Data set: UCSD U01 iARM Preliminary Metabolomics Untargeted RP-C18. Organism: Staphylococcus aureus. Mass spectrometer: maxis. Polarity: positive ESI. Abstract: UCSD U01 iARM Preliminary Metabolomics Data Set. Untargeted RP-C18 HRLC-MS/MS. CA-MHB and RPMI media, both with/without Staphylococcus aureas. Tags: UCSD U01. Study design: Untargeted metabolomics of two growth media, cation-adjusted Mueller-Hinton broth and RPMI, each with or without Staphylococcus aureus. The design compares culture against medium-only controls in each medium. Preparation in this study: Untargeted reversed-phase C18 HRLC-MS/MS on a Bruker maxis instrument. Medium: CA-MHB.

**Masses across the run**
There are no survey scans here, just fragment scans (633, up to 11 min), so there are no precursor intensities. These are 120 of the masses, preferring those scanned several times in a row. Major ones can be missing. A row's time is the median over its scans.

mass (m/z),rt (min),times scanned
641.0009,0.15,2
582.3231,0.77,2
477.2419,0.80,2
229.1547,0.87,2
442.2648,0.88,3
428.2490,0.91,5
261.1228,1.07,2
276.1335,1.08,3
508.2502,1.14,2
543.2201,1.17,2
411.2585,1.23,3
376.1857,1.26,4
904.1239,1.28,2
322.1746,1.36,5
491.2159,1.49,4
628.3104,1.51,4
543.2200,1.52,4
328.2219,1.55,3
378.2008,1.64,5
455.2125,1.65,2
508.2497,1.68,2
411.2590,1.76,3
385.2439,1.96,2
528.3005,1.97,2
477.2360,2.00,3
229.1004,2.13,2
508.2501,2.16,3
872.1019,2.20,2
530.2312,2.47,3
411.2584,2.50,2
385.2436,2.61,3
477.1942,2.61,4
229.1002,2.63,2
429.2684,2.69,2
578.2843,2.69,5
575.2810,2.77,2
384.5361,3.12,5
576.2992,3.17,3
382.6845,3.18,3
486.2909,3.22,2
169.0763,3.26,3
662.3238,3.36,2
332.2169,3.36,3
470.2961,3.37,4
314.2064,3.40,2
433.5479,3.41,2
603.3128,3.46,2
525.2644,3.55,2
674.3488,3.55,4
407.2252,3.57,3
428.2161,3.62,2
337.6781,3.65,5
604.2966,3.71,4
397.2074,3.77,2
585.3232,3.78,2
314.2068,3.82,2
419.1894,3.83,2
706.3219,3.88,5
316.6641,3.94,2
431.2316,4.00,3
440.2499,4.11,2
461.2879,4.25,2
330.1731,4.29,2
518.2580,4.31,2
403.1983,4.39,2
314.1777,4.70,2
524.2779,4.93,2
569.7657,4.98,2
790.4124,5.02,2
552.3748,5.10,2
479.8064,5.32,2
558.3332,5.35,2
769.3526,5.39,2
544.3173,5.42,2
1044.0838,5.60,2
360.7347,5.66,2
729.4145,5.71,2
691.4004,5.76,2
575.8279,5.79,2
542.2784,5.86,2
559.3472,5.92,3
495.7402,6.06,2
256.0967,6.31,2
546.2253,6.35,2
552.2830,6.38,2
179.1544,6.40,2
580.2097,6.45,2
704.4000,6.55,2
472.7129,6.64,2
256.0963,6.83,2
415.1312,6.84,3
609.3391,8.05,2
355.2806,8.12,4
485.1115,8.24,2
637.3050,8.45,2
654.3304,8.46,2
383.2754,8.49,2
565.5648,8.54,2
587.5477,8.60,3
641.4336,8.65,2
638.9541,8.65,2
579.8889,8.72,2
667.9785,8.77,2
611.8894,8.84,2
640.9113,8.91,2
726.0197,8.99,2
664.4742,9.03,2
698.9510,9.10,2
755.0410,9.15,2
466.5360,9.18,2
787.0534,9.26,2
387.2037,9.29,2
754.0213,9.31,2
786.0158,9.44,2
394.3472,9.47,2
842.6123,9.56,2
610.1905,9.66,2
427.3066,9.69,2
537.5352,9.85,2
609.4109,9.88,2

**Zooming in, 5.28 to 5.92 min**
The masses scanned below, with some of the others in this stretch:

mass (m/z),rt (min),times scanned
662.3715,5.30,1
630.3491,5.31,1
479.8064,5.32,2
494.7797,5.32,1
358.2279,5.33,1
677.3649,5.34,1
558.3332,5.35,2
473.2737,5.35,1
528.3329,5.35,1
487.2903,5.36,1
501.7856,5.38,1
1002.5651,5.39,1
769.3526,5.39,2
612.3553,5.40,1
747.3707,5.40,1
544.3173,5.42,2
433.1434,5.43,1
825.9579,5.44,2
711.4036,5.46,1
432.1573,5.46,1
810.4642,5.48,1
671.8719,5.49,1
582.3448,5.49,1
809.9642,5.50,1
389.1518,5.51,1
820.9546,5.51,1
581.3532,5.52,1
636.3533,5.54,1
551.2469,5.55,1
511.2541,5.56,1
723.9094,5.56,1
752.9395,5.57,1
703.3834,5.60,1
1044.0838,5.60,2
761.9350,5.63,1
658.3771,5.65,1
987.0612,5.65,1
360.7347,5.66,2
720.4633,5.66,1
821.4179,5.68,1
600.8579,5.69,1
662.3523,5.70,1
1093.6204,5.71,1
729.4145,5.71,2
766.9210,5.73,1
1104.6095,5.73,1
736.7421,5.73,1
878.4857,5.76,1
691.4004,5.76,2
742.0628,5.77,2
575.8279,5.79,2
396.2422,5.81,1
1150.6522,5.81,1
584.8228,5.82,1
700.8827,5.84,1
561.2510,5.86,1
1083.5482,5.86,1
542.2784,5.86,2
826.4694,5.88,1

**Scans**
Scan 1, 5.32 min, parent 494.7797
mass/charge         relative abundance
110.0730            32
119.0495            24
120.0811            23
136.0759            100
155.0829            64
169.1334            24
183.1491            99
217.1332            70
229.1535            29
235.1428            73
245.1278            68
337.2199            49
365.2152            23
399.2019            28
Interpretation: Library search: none. No confident formula.

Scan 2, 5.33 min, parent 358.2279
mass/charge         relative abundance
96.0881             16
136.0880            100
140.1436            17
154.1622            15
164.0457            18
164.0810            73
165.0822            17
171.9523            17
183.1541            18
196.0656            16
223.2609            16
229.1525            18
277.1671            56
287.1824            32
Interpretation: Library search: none. No confident formula. Small ions: 140.1436 C9H18N+.

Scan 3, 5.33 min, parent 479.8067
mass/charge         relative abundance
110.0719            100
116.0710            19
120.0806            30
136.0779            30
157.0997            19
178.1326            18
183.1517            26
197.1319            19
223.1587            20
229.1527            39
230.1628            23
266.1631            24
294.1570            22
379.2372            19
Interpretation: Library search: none. No confident formula. Small ions: 116.0710 C5H10NO2+.

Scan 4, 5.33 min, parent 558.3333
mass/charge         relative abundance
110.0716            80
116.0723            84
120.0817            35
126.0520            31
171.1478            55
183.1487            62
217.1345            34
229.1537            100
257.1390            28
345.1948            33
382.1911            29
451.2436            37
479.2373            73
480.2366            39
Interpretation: Best ion formula, uncertain: C29H44N5O6+. This spectrum alone may not be enough to confirm it.
Chance of each structure for C29H43N5O6 [M+H]+: CC(C)C(N)C(=O)NC(C(=O)N1CCCC1C(=O)N1CCCC1C(=O)NC(Cc1ccccc1)C(=O)O)C(C)C (0.35); not listed (0.65)
Peaks: m/z 110.0716 C5H8N3+; m/z 116.0723 C5H10NO2+; m/z 120.0817 C8H10N+; m/z 183.1487 C10H19N2O+; m/z 217.1345 C13H17N2O+; m/z 229.1537 C11H21N2O3+; m/z 345.1948 C18H25N4O3+; m/z 382.1911 C20H24N5O3+

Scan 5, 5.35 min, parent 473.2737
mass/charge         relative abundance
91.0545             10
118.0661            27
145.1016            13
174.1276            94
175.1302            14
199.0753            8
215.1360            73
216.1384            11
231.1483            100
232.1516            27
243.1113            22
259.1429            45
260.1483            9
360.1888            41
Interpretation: Best ion formula, uncertain: C25H37N4O5+.
Peaks: m/z 91.0545 C7H7+; m/z 118.0661 C8H8N+; m/z 145.1016 C11H13+; m/z 174.1276 C12H16N+; m/z 199.0753 C13H11O2+

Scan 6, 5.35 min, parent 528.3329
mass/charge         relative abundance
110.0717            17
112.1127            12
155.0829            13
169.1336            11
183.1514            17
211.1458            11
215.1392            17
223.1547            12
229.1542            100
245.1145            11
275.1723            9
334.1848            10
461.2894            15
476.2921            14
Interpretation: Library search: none. No confident formula. Small ions: 112.1127 C7H14N+.

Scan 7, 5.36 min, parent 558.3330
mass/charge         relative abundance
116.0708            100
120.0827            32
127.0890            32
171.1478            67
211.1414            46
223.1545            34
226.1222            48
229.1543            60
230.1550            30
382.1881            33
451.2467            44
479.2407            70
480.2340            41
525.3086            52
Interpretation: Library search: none. No confident formula. Small ions: 116.0708 C5H10NO2+.

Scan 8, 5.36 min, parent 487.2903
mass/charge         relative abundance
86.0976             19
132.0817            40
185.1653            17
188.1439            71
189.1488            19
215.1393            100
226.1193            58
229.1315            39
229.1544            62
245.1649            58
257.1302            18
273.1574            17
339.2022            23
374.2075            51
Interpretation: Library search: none. No confident formula. Small ions: 132.0817 C9H10N+, 86.0976 C5H12N+. Often a marker: 86.0976 (leucine or isoleucine immonium); isomers are possible.

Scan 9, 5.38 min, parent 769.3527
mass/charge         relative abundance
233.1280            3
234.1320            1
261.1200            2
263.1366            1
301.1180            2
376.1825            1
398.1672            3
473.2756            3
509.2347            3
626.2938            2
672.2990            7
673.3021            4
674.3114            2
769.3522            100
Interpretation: Likely formula C39H50N6O9 ([M+Na]+, ion C39H50N6NaO9+). Class: Polypeptides. This ion alone may not settle the call.

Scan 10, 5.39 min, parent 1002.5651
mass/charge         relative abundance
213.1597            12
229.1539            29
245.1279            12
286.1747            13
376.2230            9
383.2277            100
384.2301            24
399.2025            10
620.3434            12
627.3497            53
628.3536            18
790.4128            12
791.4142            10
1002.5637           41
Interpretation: Likely formula C52H75N9O11 ([M+H]+, ion C52H76N9O11+).

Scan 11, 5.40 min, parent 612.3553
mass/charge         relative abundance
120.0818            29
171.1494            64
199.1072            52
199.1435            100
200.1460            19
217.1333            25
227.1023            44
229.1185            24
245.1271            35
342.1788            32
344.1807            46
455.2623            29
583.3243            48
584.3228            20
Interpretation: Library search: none. No confident formula. Losses from the precursor: C2H4 to 584.3228. Small ions: 120.0818 C8H10N+. Often a marker: 120.0818 (phenylalanine immonium); isomers are possible.

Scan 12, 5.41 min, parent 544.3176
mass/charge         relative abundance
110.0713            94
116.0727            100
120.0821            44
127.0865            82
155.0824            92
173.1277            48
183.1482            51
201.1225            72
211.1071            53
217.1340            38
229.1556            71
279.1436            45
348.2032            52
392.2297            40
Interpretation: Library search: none. No confident formula. Small ions: 116.0727 C5H10NO2+.

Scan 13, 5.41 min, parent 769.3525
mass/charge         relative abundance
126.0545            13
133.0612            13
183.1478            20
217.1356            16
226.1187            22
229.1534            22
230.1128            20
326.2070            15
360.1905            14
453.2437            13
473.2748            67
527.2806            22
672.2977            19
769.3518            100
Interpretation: Likely formula C39H50N6O9 ([M+Na]+, ion C39H50N6NaO9+). This ion alone may not settle the call.
Peaks: m/z 217.1356 C13H17N2O+; m/z 769.3518 precursor

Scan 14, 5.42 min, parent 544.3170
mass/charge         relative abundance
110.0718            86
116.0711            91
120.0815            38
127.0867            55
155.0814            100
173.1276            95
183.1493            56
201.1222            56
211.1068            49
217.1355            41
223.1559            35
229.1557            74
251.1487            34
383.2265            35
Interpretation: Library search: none. No confident formula. Small ions: 116.0711 C5H10NO2+.

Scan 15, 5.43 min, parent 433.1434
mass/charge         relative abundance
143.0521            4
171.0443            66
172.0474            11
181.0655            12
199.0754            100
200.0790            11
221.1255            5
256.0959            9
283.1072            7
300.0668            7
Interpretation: [M+H]+ of C21H24N2O6S; best candidate, uncertain: CCOc1ccc2ccccc2c1C(=O)NC(C(=O)O)C1NC(C(=O)O)C(C)(C)S1.
Chance of each structure for C21H24N2O6S [M+H]+: CCOc1ccc2ccccc2c1C(=O)NC(C(=O)O)C1NC(C(=O)O)C(C)(C)S1 (0.67); not listed (0.33)
Peaks: m/z 143.0521 C7H11OS+; m/z 256.0959 C15H14NO3+; m/z 283.1072 C16H15N2O3+

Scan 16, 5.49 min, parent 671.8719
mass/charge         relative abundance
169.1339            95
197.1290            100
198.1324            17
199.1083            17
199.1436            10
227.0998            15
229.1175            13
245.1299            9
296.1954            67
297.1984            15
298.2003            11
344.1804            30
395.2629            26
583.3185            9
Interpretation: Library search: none. No confident formula.

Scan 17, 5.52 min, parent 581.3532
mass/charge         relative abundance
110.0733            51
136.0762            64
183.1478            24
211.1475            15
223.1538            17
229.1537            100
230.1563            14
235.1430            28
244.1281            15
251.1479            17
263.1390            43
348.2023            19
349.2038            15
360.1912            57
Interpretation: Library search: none. No confident formula.

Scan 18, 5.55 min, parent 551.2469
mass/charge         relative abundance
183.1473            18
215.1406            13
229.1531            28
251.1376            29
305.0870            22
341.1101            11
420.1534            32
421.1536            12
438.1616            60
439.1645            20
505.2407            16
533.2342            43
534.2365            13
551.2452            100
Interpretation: Likely formula C27H36N4O7 ([M+Na]+, ion C27H36N4NaO7+). This scan alone may not settle the call.
Peaks: m/z 183.1473 C8H20N2NaO+; m/z 420.1534 C21H23N3NaO5+; m/z 438.1616 C21H25N3NaO6+; m/z 505.2407 C26H34N4NaO5+ loss of CH2O2; m/z 533.2342 C27H34N4NaO6+ loss of H2O; m/z 551.2452 precursor

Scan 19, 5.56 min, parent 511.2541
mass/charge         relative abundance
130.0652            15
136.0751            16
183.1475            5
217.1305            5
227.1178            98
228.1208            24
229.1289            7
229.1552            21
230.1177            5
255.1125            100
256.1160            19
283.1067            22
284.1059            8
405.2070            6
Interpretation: Likely formula C27H34N4O6 ([M+H]+, ion C27H35N4O6+).
Peaks: m/z 130.0652 C9H8N+; m/z 136.0751 C8H10NO+; m/z 217.1305 C8H17N4O3+; m/z 227.1178 C14H15N2O+; m/z 229.1289 C9H17N4O3+; m/z 229.1552 C11H21N2O3+; m/z 230.1177 C14H16NO2+; m/z 284.1059 C15H14N3O3+

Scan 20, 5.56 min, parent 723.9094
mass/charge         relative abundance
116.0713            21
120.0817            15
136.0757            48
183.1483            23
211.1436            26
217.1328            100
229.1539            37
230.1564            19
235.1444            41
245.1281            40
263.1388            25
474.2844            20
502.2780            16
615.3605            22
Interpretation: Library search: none. No confident formula. Small ions: 120.0817 C8H10N+, 116.0713 C5H10NO2+. Often a marker: 120.0817 (phenylalanine immonium); isomers are possible.

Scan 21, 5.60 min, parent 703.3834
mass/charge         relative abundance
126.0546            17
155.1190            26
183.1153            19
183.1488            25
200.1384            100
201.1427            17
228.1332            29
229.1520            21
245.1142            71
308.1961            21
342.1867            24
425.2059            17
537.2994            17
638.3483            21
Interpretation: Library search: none. No confident formula.

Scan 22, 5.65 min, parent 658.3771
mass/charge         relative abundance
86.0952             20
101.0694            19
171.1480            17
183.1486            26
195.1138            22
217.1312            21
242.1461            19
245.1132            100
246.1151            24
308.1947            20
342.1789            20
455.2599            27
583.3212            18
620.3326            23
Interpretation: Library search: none. No confident formula. Small ions: 86.0952 C5H12N+. Often a marker: 86.0952 (leucine or isoleucine immonium); isomers are possible.

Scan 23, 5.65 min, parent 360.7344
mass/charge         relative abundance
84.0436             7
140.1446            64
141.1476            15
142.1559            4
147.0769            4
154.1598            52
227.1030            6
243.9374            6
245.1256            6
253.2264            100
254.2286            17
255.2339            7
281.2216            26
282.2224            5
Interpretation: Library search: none. No confident formula. Small ions: 154.1598 C10H20N+, 140.1446 C9H18N+.

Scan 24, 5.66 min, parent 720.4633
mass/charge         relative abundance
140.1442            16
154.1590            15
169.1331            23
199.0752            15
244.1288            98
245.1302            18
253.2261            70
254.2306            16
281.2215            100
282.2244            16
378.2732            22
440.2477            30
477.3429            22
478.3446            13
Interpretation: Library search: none. No confident formula. Small ions: 154.1590 C10H20N+, 140.1442 C9H18N+.

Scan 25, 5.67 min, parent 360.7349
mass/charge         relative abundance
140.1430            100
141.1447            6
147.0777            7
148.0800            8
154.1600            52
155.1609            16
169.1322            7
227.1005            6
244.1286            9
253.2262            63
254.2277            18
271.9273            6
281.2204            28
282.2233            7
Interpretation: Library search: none. No confident formula. Small ions: 154.1600 C10H20N+, 140.1430 C9H18N+.

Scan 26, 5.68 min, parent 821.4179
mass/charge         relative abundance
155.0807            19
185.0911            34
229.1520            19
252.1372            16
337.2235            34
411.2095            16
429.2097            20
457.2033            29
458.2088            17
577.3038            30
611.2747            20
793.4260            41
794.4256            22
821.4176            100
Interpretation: Likely formula C41H56N8O10 ([M+H]+, ion C41H57N8O10+).
Peaks: m/z 793.4260 C40H57N8O9+ loss of CO; m/z 821.4176 precursor

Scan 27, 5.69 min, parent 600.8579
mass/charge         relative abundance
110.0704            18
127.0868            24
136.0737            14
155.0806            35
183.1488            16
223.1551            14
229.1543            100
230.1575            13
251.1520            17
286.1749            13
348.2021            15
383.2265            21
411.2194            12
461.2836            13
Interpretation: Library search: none. No confident formula.

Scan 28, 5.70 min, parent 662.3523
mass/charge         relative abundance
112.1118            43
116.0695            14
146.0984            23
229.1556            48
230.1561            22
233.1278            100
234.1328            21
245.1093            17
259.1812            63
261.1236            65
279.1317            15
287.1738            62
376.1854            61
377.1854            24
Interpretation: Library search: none. No confident formula. Small ions: 116.0695 C5H10NO2+, 112.1118 C7H14N+.

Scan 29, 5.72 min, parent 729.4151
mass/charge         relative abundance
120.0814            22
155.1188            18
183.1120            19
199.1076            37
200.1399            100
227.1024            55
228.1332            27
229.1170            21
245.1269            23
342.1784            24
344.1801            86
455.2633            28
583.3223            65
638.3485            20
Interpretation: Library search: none. No confident formula. Losses from the precursor: C3H9NO2 to 638.3485.

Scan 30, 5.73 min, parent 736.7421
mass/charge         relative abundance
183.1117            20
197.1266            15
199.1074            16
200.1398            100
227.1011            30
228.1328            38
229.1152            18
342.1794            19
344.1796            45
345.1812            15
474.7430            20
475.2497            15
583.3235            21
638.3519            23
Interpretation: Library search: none. No confident formula.

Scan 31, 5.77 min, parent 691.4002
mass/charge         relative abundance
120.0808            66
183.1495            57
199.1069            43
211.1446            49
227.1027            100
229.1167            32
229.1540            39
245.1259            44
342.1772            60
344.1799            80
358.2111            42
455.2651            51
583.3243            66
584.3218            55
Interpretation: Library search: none. No confident formula.

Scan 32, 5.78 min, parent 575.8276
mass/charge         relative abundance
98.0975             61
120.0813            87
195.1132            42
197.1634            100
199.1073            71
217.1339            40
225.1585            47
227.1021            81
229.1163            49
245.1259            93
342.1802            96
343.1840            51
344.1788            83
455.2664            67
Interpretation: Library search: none. No confident formula. Small ions: 98.0975 C6H12N+.

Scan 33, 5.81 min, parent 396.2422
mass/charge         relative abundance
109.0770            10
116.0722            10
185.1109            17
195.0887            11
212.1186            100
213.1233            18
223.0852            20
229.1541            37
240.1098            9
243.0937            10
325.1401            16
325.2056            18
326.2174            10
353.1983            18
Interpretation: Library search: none. No confident formula. Small ions: 116.0722 C5H10NO2+, 109.0770 C6H9N2+.

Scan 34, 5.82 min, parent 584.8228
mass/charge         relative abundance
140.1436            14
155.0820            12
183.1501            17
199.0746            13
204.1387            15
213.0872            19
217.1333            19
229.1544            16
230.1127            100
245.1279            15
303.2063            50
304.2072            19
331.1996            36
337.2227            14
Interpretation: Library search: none. No confident formula. Small ions: 140.1436 C9H18N+.

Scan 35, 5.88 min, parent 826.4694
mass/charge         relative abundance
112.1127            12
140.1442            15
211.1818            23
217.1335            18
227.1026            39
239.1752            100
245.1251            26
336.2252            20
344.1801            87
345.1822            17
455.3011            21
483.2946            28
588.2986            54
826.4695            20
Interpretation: Likely formula C42H63N7O10 ([M+H]+, ion C42H64N7O10+). Class: Carboxylic acids and derivatives.
Peaks: m/z 112.1127 C7H14N+; m/z 140.1442 C9H18N+; m/z 211.1818 C12H23N2O+; m/z 217.1335 C13H17N2O+; m/z 239.1752 C13H23N2O2+; m/z 245.1251 C9H17N4O4+; m/z 336.2252 C13H30N5O5+; m/z 826.4695 precursor

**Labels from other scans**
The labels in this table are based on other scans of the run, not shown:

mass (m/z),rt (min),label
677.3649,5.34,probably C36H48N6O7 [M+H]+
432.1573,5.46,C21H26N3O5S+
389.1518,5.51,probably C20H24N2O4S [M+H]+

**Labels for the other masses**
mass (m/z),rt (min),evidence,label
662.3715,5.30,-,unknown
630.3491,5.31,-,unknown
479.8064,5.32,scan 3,unknown
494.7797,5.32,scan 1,unknown
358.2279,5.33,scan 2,unknown
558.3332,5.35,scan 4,tentatively C29H44N5O6+
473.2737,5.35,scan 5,tentatively C25H37N4O5+
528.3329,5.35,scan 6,unknown
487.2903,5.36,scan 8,unknown
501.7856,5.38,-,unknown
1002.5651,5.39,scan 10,probably C52H75N9O11 [M+H]+
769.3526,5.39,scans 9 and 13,probably C39H50N6O9 [M+Na]+
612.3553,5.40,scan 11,unknown
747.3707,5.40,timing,probably [M+H]+ of the molecule that gives 769.3526 (C39H50N6O9)
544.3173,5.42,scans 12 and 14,unknown
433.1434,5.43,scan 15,"tentatively CCOc1ccc2ccccc2c1C(=O)NC(C(=O)O)C1NC(C(=O)O)C(C)(C)S1, C21H24N2O6S [M+H]+"
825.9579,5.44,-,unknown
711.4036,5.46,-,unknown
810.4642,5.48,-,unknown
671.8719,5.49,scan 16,unknown
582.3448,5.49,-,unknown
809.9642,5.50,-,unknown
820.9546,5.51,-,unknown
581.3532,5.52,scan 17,unknown
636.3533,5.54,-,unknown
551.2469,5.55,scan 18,probably C27H36N4O7 [M+Na]+
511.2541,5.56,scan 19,probably C27H34N4O6 [M+H]+
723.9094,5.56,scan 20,unknown
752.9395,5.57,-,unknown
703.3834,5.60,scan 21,unknown
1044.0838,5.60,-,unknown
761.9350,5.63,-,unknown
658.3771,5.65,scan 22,unknown
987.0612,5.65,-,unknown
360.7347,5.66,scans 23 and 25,unknown
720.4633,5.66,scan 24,unknown
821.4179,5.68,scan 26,probably C41H56N8O10 [M+H]+
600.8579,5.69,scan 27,unknown
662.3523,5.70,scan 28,unknown
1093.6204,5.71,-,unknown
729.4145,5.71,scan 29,unknown
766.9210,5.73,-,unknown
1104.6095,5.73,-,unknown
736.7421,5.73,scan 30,unknown
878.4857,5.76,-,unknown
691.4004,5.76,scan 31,unknown
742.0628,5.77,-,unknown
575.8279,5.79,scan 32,unknown
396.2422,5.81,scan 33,unknown
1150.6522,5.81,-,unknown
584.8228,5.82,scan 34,unknown
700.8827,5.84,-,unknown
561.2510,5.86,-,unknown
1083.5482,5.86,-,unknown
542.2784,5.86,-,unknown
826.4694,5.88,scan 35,probably C42H63N7O10 [M+H]+

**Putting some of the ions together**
- At 5.39 min, 2 masses probably come from one molecule, C39H50N6O9: 769.3526 [M+Na]+ and 747.3707 [M+H]+.